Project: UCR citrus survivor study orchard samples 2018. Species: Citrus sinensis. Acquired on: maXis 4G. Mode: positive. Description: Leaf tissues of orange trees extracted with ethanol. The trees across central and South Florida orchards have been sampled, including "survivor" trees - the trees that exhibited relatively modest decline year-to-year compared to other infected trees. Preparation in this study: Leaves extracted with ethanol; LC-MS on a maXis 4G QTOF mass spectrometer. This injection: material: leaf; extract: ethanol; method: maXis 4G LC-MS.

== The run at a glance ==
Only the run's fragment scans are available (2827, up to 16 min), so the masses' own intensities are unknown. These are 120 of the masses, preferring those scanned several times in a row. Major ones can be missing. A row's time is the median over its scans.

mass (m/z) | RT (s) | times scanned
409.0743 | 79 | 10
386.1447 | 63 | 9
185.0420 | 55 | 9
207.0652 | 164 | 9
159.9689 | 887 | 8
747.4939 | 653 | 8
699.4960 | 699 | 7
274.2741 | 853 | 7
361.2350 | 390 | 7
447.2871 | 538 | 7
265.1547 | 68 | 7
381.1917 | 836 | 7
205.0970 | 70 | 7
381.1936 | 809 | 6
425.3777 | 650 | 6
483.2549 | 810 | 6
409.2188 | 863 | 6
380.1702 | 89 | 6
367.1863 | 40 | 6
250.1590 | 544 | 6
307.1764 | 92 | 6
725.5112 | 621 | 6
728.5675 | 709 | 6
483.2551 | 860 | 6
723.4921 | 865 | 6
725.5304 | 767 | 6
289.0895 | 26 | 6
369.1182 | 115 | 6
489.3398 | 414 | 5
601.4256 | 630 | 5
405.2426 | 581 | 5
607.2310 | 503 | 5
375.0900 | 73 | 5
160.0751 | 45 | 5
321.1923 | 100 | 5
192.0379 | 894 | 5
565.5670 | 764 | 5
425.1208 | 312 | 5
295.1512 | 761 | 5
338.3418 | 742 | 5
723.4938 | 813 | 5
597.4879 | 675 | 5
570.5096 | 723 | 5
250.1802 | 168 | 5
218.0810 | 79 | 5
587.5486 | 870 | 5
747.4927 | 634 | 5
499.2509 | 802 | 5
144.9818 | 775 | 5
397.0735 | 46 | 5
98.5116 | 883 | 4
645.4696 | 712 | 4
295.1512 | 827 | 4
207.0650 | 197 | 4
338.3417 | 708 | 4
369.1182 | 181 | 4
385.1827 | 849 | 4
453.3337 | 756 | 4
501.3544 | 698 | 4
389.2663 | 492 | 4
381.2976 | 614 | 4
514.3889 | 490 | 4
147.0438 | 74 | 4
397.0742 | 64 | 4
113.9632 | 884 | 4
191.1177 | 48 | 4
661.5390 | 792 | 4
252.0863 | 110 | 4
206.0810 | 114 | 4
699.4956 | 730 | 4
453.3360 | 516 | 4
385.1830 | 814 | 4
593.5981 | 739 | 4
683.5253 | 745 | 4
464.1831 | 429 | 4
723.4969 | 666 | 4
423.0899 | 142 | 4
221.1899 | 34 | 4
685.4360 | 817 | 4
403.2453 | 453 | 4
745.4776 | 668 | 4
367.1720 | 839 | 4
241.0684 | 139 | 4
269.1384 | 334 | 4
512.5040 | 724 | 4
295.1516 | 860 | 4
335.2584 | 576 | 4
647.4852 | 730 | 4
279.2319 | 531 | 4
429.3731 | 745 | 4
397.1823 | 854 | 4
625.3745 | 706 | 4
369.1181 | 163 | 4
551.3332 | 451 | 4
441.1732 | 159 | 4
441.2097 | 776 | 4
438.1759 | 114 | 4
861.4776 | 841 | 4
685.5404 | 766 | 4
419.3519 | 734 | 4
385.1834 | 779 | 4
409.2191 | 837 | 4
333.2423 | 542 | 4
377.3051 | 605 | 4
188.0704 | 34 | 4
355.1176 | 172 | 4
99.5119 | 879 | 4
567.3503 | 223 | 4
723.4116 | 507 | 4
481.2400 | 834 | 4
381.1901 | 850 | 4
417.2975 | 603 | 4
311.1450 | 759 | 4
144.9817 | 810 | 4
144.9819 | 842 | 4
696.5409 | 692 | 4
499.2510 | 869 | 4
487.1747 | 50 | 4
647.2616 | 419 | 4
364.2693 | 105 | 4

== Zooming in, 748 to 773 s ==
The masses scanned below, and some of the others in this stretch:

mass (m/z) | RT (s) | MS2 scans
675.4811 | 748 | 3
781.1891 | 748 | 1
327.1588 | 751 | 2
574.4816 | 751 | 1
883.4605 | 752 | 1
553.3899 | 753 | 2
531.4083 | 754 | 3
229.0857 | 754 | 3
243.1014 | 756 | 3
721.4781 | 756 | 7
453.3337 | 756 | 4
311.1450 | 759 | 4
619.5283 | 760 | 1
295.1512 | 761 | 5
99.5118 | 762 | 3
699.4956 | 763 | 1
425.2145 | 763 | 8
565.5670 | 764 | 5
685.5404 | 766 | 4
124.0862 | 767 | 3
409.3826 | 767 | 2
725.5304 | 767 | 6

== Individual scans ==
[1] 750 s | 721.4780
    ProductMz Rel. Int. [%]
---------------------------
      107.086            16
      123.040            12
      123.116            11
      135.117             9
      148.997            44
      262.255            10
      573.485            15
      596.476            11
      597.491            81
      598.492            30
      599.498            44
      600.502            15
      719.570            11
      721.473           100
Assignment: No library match. Formula: undetermined. Fragments with one fitting formula: 135.117 C10H15+, 123.116 C9H15+.

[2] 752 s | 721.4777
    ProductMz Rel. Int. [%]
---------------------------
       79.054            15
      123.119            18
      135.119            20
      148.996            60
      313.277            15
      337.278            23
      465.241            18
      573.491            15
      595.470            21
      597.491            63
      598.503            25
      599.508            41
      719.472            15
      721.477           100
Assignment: Ion formula C41H70O8P+; adduct and structure open. A better scan would help confirm this.

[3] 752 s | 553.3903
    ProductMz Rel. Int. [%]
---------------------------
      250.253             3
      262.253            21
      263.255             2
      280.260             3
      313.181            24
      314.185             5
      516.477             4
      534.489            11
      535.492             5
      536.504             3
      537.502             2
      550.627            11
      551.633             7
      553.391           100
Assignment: Ion formula C30H58NaO5S+; adduct and structure open. This ion alone may not settle the call.

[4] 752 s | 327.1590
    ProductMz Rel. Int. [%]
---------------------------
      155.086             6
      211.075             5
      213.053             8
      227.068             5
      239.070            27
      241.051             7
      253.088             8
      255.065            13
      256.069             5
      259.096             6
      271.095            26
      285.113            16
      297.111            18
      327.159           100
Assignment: Ion C20H23O4+, likely [M+H]+ of C20H22O4; structure open.
Peak assignments:
297.111 C18H17O4+ loss of C2H6
271.095 C16H15O4+ loss of C4H8
259.096 C15H15O4+ loss of C5H8
255.065 C15H11O4+ loss of C5H12
239.070 C15H11O3+ loss of C5H12O
213.053 C13H9O3+
211.075 C14H11O2+
Possible structures for C20H22O4 [M+H]+ (probability):
Dentatin, C=CC(C)(C)c1c2c(c(OC)c3ccc(=O)oc13)C=CC(C)(C)O2, p=29%
C=CC(C)(C)c1c(OC)c2c(c3ccc(=O)oc13)OC(C)(C)C=C2, p=17%
something else, p=54%

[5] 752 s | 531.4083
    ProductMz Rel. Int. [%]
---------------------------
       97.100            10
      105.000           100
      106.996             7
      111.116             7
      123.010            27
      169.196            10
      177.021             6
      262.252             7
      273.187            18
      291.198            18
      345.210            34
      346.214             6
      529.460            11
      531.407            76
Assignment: Ion C30H59O5S+, likely [M+H]+ of C30H58O5S; structure open. Class: Carboxylic acids and derivatives.
Peak assignments:
531.407 C30H59O5S+ precursor
291.198 C15H31O3S+
273.187 C15H29O2S+
177.021 C6H9O4S+
123.010 C3H7O3S+
111.116 C8H15+
106.996 C2H3O5+
105.000 C3H5O2S+
97.100 C7H13+
Possible structures for C30H58O5S [M+H]+ (probability):
Didodecyl 3,3'-sulphinylbispropionate, CCCCCCCCCCCCOC(=O)CC[S+]([O-])CCC(=O)OCCCCCCCCCCCC, p=21%
CCCCCCCCCCCCOC(=O)CCSCCC(=O)OCCCCCCC(O)CCCCC, p=12%
something else, p=67%

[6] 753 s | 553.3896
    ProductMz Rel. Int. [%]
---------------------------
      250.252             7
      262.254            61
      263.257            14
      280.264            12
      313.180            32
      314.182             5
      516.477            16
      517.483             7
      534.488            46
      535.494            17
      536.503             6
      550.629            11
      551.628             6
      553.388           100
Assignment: Elutes with scan 5, and together they fit one molecule, C30H58O5S, as [M+H]+ there and [M+Na]+ here. So this ion is probably C30H58NaO5S+.

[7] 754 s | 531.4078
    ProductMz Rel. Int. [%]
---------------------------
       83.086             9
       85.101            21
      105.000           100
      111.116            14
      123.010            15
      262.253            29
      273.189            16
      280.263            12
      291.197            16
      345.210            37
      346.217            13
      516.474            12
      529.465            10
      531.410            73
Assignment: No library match. Formula: undetermined. Fragments with one fitting formula: 111.116 C8H15+, 85.101 C6H13+.

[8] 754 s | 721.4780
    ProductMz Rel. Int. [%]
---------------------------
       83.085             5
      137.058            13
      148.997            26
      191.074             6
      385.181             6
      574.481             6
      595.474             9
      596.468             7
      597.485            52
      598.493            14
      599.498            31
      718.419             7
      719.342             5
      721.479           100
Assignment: Tentative composition C39H71NaO8P+.
Peak assignments:
721.479 C39H71NaO8P+ precursor
599.498 C37H68NaO4+
598.493 C37H67NaO4+•
597.485 C37H66NaO4+
148.997 C2H7NaO4P+
83.085 C6H11+
Possible structures for C39H71O8P [M+Na]+ (probability):
CCCCC=CCCCCCCCC(=O)OCC(COP(=O)(O)OCC)OC(=O)CCCCCCCCCC=CCC=CCCCCC, p=5%
CCCC=CCCCCCCCC(=O)OCC(COP(=O)(O)OCC)OC(=O)CCCCCCCCCC=CCC=CCCCCCC, p=4%
something else, p=91%

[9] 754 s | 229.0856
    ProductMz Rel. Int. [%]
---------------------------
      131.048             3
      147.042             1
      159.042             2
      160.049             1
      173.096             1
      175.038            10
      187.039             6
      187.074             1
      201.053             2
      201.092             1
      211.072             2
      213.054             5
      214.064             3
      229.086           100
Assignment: Ion C14H13O3+, likely [M+H]+ of C14H12O3; structure open.
Peak assignments:
229.086 C14H13O3+ precursor
213.054 C13H9O3+ loss of CH4
201.053 C12H9O3+ loss of C2H4
187.074 C12H11O2+ loss of C2H2O
187.039 C11H7O3+ loss of C3H6
175.038 C10H7O3+ loss of C4H6
173.096 C12H13O+ loss of C2O2
131.048 C9H7O+ loss of C5H6O2
Possible structures for C14H12O3 [M+H]+ (probability):
Seselin, CC1(C)C=Cc2c(ccc3ccc(=O)oc23)O1, p=19%
Xanthyletin, CC1(C)C=Cc2cc3ccc(=O)oc3cc2O1, p=11%
something else, p=70%

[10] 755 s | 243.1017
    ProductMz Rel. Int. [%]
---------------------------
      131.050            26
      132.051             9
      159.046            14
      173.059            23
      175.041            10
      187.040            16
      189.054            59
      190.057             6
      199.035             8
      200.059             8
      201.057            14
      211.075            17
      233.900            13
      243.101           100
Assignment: Ion formula C15H15O3+; adduct and structure open.

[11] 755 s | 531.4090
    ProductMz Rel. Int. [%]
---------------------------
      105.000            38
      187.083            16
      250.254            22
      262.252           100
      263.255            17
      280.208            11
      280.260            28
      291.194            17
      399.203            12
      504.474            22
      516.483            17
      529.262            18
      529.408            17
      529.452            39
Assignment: Ion formula C30H59O5S+; adduct and structure open. A better scan would help confirm this. Much of the strong signal is not assigned to this ion.

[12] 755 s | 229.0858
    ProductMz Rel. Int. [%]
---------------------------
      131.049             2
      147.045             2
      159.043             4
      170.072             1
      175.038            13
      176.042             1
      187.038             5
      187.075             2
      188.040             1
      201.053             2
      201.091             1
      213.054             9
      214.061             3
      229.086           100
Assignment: Ion C14H13O3+, likely [M+H]+ of C14H12O3; structure open. Class: Coumarins and derivatives.
Peak assignments:
229.086 C14H13O3+ precursor
214.061 C13H10O3+•
213.054 C13H9O3+ loss of CH4
201.091 C13H13O2+ loss of CO
201.053 C12H9O3+ loss of C2H4
187.075 C12H11O2+ loss of C2H2O
187.038 C11H7O3+ loss of C3H6
175.038 C10H7O3+ loss of C4H6
170.072 C12H10O+•
159.043 C10H7O2+ loss of C4H6O
131.049 C9H7O+ loss of C5H6O2
Possible structures for C14H12O3 [M+H]+ (probability):
Seselin, CC1(C)C=Cc2c(ccc3ccc(=O)oc23)O1, p=19%
Xanthyletin, CC1(C)C=Cc2cc3ccc(=O)oc3cc2O1, p=11%
something else, p=70%

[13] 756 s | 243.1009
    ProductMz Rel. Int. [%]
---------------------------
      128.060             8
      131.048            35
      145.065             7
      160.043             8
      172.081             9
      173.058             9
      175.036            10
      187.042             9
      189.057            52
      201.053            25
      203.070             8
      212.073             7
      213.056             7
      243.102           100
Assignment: Ion formula C15H15O3+; adduct and structure open. A better scan would help confirm this.

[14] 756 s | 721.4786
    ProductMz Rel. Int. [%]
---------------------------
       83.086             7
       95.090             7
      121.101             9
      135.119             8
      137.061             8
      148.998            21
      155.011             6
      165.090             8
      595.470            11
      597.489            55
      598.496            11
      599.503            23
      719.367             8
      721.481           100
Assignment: Tentative composition C41H70O8P+. A better scan would help confirm this.

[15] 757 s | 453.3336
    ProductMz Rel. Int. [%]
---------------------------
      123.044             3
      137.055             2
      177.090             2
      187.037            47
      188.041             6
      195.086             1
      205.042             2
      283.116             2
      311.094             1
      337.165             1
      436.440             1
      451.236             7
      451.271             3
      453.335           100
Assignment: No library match. Formula candidates: C23H50O6P+ 0.21. Fragments with one fitting formula: 123.044 C7H7O2+.

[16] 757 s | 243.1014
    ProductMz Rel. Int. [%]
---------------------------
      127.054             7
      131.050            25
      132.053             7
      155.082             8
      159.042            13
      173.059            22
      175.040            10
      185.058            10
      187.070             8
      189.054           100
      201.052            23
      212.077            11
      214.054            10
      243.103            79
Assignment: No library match. Formula candidates: C15H15O3+ 0.75. Assuming C15H15O3+: fragment formulas: 189.054 C11H9O3+, 173.059 C11H9O2+, 131.050 C9H7O+, 127.054 C10H7+.

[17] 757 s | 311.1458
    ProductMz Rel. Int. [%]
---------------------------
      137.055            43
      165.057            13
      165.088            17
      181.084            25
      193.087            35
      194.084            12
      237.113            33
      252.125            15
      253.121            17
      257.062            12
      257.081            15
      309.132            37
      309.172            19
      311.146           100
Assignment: Tentative composition C14H24NaO6+. A better scan would help confirm this.

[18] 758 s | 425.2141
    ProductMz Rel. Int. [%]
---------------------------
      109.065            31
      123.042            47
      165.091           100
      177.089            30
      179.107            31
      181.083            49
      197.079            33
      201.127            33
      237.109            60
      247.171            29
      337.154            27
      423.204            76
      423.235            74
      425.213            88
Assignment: Tentative composition C20H34NaO8+. This spectrum alone may not be enough to confirm it.

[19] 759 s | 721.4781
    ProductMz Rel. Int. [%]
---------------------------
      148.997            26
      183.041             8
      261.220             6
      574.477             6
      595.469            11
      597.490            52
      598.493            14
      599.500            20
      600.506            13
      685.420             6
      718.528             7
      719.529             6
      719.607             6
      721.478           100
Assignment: Tentative composition C39H71NaO8P+.

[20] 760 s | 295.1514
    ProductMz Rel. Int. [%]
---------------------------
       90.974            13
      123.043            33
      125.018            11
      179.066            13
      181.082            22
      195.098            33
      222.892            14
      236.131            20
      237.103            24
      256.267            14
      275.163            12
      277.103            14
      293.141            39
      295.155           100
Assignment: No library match. Formula: undetermined.

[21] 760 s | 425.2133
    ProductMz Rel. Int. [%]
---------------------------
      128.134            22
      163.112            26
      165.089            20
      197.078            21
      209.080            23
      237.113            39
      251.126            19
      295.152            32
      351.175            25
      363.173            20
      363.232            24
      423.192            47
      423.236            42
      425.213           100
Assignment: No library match. Formula: undetermined. Fragments with one fitting formula: 163.112 C11H15O+.

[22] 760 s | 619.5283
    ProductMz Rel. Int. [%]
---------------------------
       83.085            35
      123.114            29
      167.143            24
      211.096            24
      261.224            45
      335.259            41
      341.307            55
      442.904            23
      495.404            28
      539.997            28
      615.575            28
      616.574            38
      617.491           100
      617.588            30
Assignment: Tentative composition C39H71O5+. A better scan would help confirm this. Much of the strong signal is not assigned to this ion.

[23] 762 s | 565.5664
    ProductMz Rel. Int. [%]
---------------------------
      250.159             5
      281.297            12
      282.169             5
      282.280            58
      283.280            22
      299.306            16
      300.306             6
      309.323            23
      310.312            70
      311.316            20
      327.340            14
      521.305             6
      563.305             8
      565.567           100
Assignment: Tentative composition C36H73N2O2+.

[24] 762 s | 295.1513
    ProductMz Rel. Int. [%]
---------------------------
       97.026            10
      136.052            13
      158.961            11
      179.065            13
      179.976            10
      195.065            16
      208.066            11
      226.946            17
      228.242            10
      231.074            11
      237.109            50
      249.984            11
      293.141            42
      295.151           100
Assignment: Tentative composition C14H24NaO5+. A better scan would help confirm this.

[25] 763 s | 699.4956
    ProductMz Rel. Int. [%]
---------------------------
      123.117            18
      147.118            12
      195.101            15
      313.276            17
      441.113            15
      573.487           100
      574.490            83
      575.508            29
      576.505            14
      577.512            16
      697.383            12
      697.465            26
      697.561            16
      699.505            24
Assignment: Ion C39H72O8P+, likely [M+H]+ of C39H71O8P; structure open.

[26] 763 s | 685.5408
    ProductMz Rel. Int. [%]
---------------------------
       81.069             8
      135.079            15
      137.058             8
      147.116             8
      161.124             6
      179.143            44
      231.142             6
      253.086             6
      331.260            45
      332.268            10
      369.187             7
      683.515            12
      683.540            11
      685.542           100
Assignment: Tentative composition C43H73O6+. A better scan would help confirm this.

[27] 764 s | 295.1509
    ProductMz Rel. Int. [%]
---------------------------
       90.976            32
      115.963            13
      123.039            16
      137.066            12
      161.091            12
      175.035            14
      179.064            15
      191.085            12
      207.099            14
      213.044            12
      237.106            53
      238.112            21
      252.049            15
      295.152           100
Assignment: Tentative composition C14H24NaO5+. A better scan would help confirm this. Much of the strong signal is not assigned to this ion.

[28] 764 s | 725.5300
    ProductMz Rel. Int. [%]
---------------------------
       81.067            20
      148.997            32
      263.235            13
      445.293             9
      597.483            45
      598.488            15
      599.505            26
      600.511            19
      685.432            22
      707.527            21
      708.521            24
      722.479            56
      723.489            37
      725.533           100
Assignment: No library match. Formula: undetermined.

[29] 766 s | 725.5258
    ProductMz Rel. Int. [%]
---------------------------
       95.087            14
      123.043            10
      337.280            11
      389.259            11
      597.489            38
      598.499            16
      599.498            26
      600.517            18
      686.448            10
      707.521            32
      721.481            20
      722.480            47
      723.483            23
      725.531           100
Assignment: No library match. Formula: undetermined.

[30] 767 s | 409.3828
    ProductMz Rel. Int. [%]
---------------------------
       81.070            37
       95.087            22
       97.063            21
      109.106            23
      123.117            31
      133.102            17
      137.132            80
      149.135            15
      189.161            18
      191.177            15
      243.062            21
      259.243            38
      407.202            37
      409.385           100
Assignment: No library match. Formula: undetermined. Fragments with one fitting formula: 137.132 C10H17+, 123.117 C9H15+, 81.070 C6H9+.

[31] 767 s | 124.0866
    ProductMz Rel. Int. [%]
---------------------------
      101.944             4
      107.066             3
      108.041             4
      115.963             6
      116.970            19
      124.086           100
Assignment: Tentative composition C6H10N3+.

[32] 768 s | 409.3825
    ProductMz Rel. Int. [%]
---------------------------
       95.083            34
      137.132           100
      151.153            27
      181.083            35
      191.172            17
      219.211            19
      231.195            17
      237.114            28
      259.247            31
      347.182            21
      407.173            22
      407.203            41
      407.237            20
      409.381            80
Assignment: Tentative composition C30H49+. Much of the strong signal is not assigned to this ion.

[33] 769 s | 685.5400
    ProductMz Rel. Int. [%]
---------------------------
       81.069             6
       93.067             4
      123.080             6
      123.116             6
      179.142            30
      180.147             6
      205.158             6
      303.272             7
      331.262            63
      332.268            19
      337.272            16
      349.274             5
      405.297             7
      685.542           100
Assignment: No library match. Formula: undetermined. Fragments with one fitting formula: 123.116 C9H15+, 123.080 C8H11O+.

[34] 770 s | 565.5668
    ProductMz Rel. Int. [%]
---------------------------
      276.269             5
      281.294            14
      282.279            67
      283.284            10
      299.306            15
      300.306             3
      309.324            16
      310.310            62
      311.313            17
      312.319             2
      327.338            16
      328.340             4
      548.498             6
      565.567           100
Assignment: Ion C36H73N2O2+, likely [M+H]+ of C36H72N2O2; structure open. A better scan would help confirm this.
Peak assignments:
565.567 C36H73N2O2+ precursor
310.310 C20H40NO+
309.324 C20H41N2+
282.279 C18H36NO+
281.294 C18H37N2+
Possible structures for C36H72N2O2 [M+H]+ (probability):
N-[2-(hexadecanoylamino)ethyl]octadecanamide, CCCCCCCCCCCCCCCCCC(=O)NCCNC(=O)CCCCCCCCCCCCCCC, p=15%
N-[4-(hexadecanoylamino)butyl]hexadecanamide, CCCCCCCCCCCCCCCC(=O)NCCCCNC(=O)CCCCCCCCCCCCCCC, p=8%
something else, p=77%

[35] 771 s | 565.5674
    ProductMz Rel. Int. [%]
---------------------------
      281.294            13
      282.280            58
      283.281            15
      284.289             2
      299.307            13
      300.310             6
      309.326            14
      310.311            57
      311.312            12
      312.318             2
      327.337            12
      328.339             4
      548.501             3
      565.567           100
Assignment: Tentative composition C36H73N2O2+. A better scan would help confirm this.

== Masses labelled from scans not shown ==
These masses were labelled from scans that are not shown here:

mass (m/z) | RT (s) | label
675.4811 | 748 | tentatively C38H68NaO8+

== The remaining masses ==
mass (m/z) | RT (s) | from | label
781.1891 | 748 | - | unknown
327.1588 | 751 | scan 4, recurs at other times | probably C20H22O4 [M+H]+ (perhaps background, or a peak's tail)
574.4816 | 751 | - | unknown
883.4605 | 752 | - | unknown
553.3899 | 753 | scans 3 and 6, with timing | probably [M+Na]+ of the molecule that gives 531.4083 (C30H58O5S)
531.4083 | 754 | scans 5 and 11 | probably C30H58O5S [M+H]+
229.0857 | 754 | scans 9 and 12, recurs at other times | probably C14H12O3 [M+H]+ (perhaps background, or a peak's tail)
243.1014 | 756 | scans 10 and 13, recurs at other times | probably C15H15O3+ (perhaps background, or a peak's tail)
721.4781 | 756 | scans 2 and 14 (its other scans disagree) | probably C41H70O8P+
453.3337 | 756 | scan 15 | unknown
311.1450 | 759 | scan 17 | tentatively C14H24NaO6+
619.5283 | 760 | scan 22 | tentatively C39H71O5+ (the spectrum may be mixed)
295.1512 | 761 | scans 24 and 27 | tentatively C14H24NaO5+
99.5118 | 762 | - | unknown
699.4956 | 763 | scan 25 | probably C39H71O8P [M+H]+
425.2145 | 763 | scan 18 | tentatively C20H34NaO8+
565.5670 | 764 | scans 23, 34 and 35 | probably C36H72N2O2 [M+H]+
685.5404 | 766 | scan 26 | tentatively C43H73O6+
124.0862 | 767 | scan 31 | tentatively C6H10N3+
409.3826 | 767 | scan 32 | tentatively C30H49+ (the spectrum may be mixed)
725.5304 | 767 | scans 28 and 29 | unknown

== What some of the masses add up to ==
- At 754 s, 2 masses probably come from one molecule, C30H58O5S: 531.4083 [M+H]+ and 553.3899 [M+Na]+.